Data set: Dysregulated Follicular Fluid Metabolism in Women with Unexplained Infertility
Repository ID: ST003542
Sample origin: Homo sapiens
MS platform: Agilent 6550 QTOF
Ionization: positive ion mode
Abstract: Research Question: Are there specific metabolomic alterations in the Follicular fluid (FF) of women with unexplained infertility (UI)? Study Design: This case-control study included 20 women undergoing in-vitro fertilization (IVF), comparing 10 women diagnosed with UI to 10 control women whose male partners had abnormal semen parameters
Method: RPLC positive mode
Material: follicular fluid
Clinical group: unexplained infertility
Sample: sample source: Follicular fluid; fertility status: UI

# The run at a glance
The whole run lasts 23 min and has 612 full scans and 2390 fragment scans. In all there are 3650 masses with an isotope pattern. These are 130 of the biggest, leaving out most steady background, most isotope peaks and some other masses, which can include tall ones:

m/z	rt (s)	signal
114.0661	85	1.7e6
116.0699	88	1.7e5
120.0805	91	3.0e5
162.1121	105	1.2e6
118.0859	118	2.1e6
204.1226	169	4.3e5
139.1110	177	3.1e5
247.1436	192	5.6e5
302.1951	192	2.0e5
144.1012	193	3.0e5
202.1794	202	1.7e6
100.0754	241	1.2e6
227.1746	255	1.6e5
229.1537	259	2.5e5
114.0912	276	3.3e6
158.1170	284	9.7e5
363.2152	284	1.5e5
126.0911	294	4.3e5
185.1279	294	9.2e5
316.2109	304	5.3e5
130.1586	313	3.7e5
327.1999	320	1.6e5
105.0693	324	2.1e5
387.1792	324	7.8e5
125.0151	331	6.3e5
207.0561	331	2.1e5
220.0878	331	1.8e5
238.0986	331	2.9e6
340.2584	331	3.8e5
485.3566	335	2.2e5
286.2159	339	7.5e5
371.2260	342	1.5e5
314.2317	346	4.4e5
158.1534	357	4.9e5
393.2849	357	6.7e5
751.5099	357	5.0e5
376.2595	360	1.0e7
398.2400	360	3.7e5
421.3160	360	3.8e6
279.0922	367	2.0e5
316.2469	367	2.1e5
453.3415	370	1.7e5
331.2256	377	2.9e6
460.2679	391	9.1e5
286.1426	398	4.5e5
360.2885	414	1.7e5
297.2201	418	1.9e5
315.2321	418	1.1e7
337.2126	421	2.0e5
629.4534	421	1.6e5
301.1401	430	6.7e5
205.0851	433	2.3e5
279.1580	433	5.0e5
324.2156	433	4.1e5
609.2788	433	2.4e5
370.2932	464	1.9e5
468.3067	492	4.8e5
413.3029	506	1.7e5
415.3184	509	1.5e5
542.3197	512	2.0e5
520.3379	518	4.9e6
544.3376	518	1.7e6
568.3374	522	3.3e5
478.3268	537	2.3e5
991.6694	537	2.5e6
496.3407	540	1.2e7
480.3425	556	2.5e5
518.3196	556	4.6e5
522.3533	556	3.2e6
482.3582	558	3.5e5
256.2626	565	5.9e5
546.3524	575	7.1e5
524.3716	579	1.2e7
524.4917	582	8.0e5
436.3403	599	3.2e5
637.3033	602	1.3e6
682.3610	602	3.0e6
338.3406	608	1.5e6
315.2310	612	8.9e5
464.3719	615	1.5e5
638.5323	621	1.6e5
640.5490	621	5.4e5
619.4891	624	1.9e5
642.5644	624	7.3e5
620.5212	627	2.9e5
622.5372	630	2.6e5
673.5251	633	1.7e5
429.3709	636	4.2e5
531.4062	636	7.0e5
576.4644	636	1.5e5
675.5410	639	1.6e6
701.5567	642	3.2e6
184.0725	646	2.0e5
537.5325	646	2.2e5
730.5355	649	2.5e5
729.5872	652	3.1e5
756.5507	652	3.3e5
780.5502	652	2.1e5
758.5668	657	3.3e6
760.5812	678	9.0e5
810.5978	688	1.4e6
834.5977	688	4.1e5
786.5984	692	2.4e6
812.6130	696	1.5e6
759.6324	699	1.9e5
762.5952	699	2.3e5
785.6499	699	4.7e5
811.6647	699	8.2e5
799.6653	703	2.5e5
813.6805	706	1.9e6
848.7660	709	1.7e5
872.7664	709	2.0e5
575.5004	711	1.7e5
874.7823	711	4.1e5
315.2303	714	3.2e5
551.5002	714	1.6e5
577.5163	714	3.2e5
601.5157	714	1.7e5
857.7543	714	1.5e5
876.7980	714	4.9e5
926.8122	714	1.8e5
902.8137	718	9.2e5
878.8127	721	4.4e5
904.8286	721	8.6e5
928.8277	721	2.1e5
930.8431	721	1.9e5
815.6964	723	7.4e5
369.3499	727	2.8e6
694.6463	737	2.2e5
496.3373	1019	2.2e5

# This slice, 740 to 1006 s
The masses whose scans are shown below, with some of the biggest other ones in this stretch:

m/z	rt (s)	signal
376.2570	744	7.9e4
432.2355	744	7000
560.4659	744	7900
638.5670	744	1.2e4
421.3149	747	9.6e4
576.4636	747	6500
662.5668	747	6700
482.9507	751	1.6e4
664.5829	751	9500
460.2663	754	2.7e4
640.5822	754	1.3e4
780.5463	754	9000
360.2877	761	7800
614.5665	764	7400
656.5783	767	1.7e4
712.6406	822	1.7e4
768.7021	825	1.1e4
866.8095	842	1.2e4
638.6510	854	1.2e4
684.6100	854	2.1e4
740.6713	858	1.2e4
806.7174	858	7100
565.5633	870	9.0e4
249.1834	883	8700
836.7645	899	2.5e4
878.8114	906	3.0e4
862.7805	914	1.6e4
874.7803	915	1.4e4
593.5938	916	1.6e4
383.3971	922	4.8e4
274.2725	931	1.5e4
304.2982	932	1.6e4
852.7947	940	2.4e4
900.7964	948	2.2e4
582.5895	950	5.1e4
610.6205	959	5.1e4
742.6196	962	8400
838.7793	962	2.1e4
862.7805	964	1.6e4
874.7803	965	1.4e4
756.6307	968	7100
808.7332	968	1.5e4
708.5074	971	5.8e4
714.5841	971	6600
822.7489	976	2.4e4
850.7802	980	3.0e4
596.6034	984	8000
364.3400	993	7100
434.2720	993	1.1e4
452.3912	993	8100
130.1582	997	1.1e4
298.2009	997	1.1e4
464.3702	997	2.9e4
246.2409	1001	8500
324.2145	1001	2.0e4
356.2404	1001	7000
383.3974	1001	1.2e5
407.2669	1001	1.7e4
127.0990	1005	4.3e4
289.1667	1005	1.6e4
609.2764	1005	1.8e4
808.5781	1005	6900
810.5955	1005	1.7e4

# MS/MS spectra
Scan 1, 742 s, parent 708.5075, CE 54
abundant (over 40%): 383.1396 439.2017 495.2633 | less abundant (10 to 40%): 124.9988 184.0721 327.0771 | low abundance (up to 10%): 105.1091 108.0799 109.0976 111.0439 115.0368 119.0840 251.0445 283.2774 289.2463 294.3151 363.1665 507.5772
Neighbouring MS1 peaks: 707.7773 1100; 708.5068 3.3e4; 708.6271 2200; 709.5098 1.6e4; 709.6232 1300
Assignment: Small ions: 111.0439 C6H7O2+, 108.0799 C7H10N+.

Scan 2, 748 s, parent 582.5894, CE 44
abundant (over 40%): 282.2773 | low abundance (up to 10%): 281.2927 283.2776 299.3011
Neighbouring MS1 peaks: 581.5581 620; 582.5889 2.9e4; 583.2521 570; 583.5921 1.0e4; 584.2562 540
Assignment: Tentative composition C36H76N3O2+.
Peaks: 281.2927 = C18H37N2+ | 282.2773 = C18H36NO+
Structure candidates for C36H72N2O2 [M+NH4]+, most likely first: N-[2-(hexadecanoylamino)ethyl]octadecanamide, CCCCCCCCCCCCCCCCCC(=O)NCCNC(=O)CCCCCCCCCCCCCCC (0.43) | something else (0.57)

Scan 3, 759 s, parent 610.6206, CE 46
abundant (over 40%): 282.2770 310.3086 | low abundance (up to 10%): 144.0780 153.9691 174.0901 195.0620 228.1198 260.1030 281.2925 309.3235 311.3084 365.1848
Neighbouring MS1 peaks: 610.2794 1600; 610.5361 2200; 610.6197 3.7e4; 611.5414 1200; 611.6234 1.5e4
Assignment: Tentative formulas, best first: C38H80N3O2+ 0.58. Assuming C38H80N3O2+: peaks explained: 310.3086 C20H40NO+, 309.3235 C20H41N2+, 282.2770 C18H36NO+, 281.2925 C18H37N2+.

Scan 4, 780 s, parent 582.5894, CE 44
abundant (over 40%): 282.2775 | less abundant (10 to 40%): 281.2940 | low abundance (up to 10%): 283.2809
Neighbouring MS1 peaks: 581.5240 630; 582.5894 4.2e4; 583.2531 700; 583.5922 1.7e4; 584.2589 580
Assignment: Tentative composition C36H76N3O2+.
Peaks: 281.2940 = C18H37N2+ | 282.2775 = C18H36NO+
Structure candidates for C36H72N2O2 [M+NH4]+, most likely first: N-[2-(hexadecanoylamino)ethyl]octadecanamide, CCCCCCCCCCCCCCCCCC(=O)NCCNC(=O)CCCCCCCCCCCCCCC (0.43) | something else (0.57)

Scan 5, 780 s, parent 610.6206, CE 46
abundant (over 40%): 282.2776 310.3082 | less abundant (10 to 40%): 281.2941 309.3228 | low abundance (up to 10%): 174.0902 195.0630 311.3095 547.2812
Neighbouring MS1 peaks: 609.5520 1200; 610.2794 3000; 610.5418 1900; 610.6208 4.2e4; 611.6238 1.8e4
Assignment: Tentative formulas, best first: C38H80N3O2+ 0.51. Assuming C38H80N3O2+: peaks explained: 310.3082 C20H40NO+, 282.2776 C18H36NO+, 281.2941 C18H37N2+.

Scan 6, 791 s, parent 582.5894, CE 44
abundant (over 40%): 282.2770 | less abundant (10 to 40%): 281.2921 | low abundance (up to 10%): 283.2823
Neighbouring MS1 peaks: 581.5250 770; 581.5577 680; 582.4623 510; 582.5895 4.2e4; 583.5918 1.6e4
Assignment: Tentative composition C36H76N3O2+.
Peaks: 282.2770 = C18H36NO+
Structure candidates for C36H72N2O2 [M+NH4]+, most likely first: N-[2-(hexadecanoylamino)ethyl]octadecanamide, CCCCCCCCCCCCCCCCCC(=O)NCCNC(=O)CCCCCCCCCCCCCCC (0.43) | something else (0.57)

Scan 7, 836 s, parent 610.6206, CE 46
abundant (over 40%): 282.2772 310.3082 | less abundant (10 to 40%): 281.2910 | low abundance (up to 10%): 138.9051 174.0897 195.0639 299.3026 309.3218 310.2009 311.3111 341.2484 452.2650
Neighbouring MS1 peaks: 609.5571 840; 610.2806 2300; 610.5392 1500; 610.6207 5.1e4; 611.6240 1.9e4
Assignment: Tentative composition C38H80N3O2+. Another ion of the same compound would help confirm this.
Peaks: 282.2772 = C18H36NO+ | 310.3082 = C20H40NO+

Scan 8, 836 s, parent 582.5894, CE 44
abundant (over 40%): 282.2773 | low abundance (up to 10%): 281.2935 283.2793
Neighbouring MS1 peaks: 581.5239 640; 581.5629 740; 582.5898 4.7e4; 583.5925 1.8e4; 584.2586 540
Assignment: Tentative composition C36H76N3O2+.
Peaks: 281.2935 = C18H37N2+ | 282.2773 = C18H36NO+
Structure candidates for C36H72N2O2 [M+NH4]+, most likely first: N-[2-(hexadecanoylamino)ethyl]octadecanamide, CCCCCCCCCCCCCCCCCC(=O)NCCNC(=O)CCCCCCCCCCCCCCC (0.43) | something else (0.57)

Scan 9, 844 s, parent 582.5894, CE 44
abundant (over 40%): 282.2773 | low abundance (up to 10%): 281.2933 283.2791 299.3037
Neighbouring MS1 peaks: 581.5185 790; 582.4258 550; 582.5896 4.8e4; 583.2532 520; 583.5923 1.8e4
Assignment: Tentative composition C36H76N3O2+.
Peaks: 281.2933 = C18H37N2+ | 282.2773 = C18H36NO+ | 299.3037 = C18H39N2O+
Structure candidates for C36H72N2O2 [M+NH4]+, most likely first: N-[2-(hexadecanoylamino)ethyl]octadecanamide, CCCCCCCCCCCCCCCCCC(=O)NCCNC(=O)CCCCCCCCCCCCCCC (0.43) | something else (0.57)

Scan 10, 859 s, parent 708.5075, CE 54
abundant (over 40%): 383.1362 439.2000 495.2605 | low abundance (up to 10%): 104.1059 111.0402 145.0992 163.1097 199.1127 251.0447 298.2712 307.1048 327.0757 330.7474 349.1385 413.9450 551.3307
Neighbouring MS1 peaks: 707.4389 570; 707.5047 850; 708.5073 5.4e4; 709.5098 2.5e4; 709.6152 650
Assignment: Tentative formulas, best first: C46H66N3O3+ 0.15.

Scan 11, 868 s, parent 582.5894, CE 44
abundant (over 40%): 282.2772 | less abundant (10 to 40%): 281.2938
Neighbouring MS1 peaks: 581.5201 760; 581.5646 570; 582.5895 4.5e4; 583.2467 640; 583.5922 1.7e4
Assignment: Tentative composition C36H76N3O2+.
Peaks: 281.2938 = C18H37N2+ | 282.2772 = C18H36NO+
Structure candidates for C36H72N2O2 [M+NH4]+, most likely first: N-[2-(hexadecanoylamino)ethyl]octadecanamide, CCCCCCCCCCCCCCCCCC(=O)NCCNC(=O)CCCCCCCCCCCCCCC (0.43) | something else (0.57)

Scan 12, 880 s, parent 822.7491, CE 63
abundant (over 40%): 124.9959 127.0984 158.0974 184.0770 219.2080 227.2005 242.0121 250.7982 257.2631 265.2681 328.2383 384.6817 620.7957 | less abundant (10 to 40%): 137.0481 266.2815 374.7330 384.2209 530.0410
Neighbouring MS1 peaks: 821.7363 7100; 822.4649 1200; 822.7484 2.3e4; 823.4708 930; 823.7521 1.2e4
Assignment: Unassigned.

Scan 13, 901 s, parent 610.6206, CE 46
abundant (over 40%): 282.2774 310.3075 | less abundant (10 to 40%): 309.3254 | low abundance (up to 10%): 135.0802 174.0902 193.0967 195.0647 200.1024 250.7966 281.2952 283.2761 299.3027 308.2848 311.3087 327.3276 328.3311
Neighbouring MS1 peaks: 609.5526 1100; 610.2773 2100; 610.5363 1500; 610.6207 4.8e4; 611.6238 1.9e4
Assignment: Composition C38H80N3O2+; not identified further. Another ion of the same compound would help confirm this.
Peaks: 282.2774 = C18H36NO+ | 309.3254 = C20H41N2+ | 310.3075 = C20H40NO+

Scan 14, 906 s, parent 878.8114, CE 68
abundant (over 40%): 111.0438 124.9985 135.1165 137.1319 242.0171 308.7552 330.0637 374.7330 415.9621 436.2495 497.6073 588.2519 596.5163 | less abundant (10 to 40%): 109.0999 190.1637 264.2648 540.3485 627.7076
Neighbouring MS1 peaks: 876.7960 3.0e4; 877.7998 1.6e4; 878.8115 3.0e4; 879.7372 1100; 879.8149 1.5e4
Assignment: Tentative composition C55H108NO6+. A better scan would help confirm this. Some main peaks are unassigned, so the spectrum may be mixed.

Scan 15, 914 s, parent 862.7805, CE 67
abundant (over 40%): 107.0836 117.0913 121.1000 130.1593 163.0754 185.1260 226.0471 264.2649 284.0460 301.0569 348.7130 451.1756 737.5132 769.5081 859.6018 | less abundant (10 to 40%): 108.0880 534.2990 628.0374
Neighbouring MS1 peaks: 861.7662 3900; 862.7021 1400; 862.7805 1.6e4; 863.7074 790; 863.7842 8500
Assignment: Small ions: 121.1000 C9H13+.

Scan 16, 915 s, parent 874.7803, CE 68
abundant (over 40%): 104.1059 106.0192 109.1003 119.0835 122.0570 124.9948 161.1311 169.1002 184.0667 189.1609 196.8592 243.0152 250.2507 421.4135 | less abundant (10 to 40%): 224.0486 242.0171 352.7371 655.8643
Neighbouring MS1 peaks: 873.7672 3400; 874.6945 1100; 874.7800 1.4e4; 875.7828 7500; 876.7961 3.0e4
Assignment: Tentative composition C55H104NO6+. Some main peaks are unassigned, so the spectrum may be mixed.

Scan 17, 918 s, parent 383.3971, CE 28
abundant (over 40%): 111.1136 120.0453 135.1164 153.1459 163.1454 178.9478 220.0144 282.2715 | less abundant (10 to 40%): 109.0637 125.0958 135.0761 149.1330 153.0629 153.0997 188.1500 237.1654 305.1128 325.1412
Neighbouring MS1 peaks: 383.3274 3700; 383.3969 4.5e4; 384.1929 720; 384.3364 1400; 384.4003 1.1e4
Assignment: Small ions: 135.1164 C10H15+, 125.0958 C8H13O+.

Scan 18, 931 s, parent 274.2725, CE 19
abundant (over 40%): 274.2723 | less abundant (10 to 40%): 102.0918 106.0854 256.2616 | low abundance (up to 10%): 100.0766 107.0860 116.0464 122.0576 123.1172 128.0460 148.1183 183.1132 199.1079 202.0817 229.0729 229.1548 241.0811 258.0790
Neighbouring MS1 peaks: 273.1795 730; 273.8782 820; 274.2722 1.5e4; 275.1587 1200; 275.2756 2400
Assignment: Composition C16H36NO2+; not identified further.

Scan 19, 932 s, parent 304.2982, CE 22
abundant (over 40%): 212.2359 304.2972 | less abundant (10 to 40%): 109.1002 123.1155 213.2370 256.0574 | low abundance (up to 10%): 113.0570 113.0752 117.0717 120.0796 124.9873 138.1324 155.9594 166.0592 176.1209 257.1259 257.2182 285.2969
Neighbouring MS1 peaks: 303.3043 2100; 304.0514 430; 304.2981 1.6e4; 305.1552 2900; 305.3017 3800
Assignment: Tentatively Benzododecinium, CCCCCCCCCCCC[N+](C)(C)Cc1ccccc1 or a related isomer (C21H38N, [M]+).
Peaks: 109.1002 = C8H13+ | 120.0796 = C8H10N+ | 123.1155 = C9H15+ | 212.2359 = C14H30N+ (loss of C7H8) | 304.2972 = C21H38N+ precursor

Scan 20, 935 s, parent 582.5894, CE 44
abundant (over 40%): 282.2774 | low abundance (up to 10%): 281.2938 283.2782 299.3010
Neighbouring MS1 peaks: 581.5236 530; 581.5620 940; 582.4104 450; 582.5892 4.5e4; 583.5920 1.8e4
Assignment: Tentative composition C36H76N3O2+.
Peaks: 281.2938 = C18H37N2+ | 282.2774 = C18H36NO+
Structure candidates for C36H72N2O2 [M+NH4]+, most likely first: N-[2-(hexadecanoylamino)ethyl]octadecanamide, CCCCCCCCCCCCCCCCCC(=O)NCCNC(=O)CCCCCCCCCCCCCCC (0.43) | something else (0.57)

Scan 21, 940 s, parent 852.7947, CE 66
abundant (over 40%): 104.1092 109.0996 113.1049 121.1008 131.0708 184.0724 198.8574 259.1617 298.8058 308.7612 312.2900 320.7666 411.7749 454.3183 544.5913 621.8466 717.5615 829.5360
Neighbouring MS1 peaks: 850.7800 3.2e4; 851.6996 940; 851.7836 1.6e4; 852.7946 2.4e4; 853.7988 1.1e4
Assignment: Small ions: 121.1008 C9H13+.

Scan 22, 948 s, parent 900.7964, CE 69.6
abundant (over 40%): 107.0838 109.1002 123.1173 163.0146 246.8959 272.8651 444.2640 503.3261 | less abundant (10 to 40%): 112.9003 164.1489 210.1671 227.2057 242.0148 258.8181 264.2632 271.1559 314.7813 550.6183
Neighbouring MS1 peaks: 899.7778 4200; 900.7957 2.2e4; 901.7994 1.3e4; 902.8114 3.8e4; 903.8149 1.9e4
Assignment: Composition C57H106NO6+; not identified further. Some main peaks are unassigned, so the spectrum may be mixed.

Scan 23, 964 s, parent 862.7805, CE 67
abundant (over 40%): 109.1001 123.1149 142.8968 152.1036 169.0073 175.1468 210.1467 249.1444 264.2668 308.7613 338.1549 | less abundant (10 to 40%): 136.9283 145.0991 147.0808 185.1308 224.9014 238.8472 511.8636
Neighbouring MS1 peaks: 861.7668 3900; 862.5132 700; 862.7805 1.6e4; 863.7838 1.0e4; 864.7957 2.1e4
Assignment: Tentative composition C54H104NO6+. A better scan would help confirm this. Some main peaks are unassigned, so the spectrum may be mixed.

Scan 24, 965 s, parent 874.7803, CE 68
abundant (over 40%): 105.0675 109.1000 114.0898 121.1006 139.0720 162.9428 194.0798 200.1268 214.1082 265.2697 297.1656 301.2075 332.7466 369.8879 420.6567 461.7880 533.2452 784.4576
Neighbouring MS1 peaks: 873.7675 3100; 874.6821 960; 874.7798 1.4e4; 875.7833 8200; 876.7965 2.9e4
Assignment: Small ions: 121.1006 C9H13+, 109.1000 C8H13+.

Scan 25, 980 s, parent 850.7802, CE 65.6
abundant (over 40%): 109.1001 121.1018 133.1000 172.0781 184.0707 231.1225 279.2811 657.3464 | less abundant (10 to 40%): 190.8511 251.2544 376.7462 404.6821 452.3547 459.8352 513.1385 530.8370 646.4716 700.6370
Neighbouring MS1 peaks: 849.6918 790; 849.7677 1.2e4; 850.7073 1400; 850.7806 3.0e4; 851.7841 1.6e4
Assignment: Small ions: 133.1000 C10H13+, 109.1001 C8H13+.

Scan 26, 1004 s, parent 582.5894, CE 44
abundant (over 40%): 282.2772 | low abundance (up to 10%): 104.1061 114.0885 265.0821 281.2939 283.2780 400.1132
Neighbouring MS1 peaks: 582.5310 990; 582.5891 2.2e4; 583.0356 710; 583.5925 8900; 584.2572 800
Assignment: Tentative composition C36H76N3O2+.
Peaks: 104.1061 = C5H14NO+ | 281.2939 = C18H37N2+ | 282.2772 = C18H36NO+
Structure candidates for C36H72N2O2 [M+NH4]+, most likely first: N-[2-(hexadecanoylamino)ethyl]octadecanamide, CCCCCCCCCCCCCCCCCC(=O)NCCNC(=O)CCCCCCCCCCCCCCC (0.43) | something else (0.57)

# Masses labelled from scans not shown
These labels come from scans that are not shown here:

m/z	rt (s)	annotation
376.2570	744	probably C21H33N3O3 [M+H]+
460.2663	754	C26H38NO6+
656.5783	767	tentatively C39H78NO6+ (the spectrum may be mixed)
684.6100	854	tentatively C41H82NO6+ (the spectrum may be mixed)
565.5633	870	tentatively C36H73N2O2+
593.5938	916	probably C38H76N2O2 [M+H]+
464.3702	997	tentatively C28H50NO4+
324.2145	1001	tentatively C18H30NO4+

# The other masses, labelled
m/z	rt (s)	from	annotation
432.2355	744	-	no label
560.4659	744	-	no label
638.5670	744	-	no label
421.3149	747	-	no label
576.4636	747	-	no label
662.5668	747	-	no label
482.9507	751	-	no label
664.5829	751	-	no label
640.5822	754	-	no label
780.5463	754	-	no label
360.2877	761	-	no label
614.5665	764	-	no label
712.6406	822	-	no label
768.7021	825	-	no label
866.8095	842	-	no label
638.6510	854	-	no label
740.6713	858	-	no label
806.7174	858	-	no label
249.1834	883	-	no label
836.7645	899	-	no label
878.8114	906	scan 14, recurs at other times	tentatively C55H108NO6+ (the spectrum may be mixed) (perhaps background, or a peak's tail)
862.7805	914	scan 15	no label
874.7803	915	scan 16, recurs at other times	tentatively C55H104NO6+ (the spectrum may be mixed) (perhaps background, or a peak's tail)
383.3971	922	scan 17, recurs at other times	no label (perhaps background, or a peak's tail)
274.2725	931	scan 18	probably C16H36NO2+
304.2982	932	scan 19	tentatively Benzododecinium or an isomer, C21H38N [M]+, usually a lab contaminant
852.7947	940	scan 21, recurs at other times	no label (perhaps background, or a peak's tail)
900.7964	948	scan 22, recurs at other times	probably C57H106NO6+ (the spectrum may be mixed) (perhaps background, or a peak's tail)
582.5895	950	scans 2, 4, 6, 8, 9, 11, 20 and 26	tentatively C36H76N3O2+
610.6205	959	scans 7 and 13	tentatively C38H80N3O2+
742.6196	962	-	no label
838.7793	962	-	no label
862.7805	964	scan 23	tentatively C54H104NO6+ (the spectrum may be mixed)
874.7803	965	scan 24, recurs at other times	no label (perhaps background, or a peak's tail)
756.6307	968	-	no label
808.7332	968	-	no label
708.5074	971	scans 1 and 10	no label
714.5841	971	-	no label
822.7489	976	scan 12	no label
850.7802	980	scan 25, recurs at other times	no label (perhaps background, or a peak's tail)
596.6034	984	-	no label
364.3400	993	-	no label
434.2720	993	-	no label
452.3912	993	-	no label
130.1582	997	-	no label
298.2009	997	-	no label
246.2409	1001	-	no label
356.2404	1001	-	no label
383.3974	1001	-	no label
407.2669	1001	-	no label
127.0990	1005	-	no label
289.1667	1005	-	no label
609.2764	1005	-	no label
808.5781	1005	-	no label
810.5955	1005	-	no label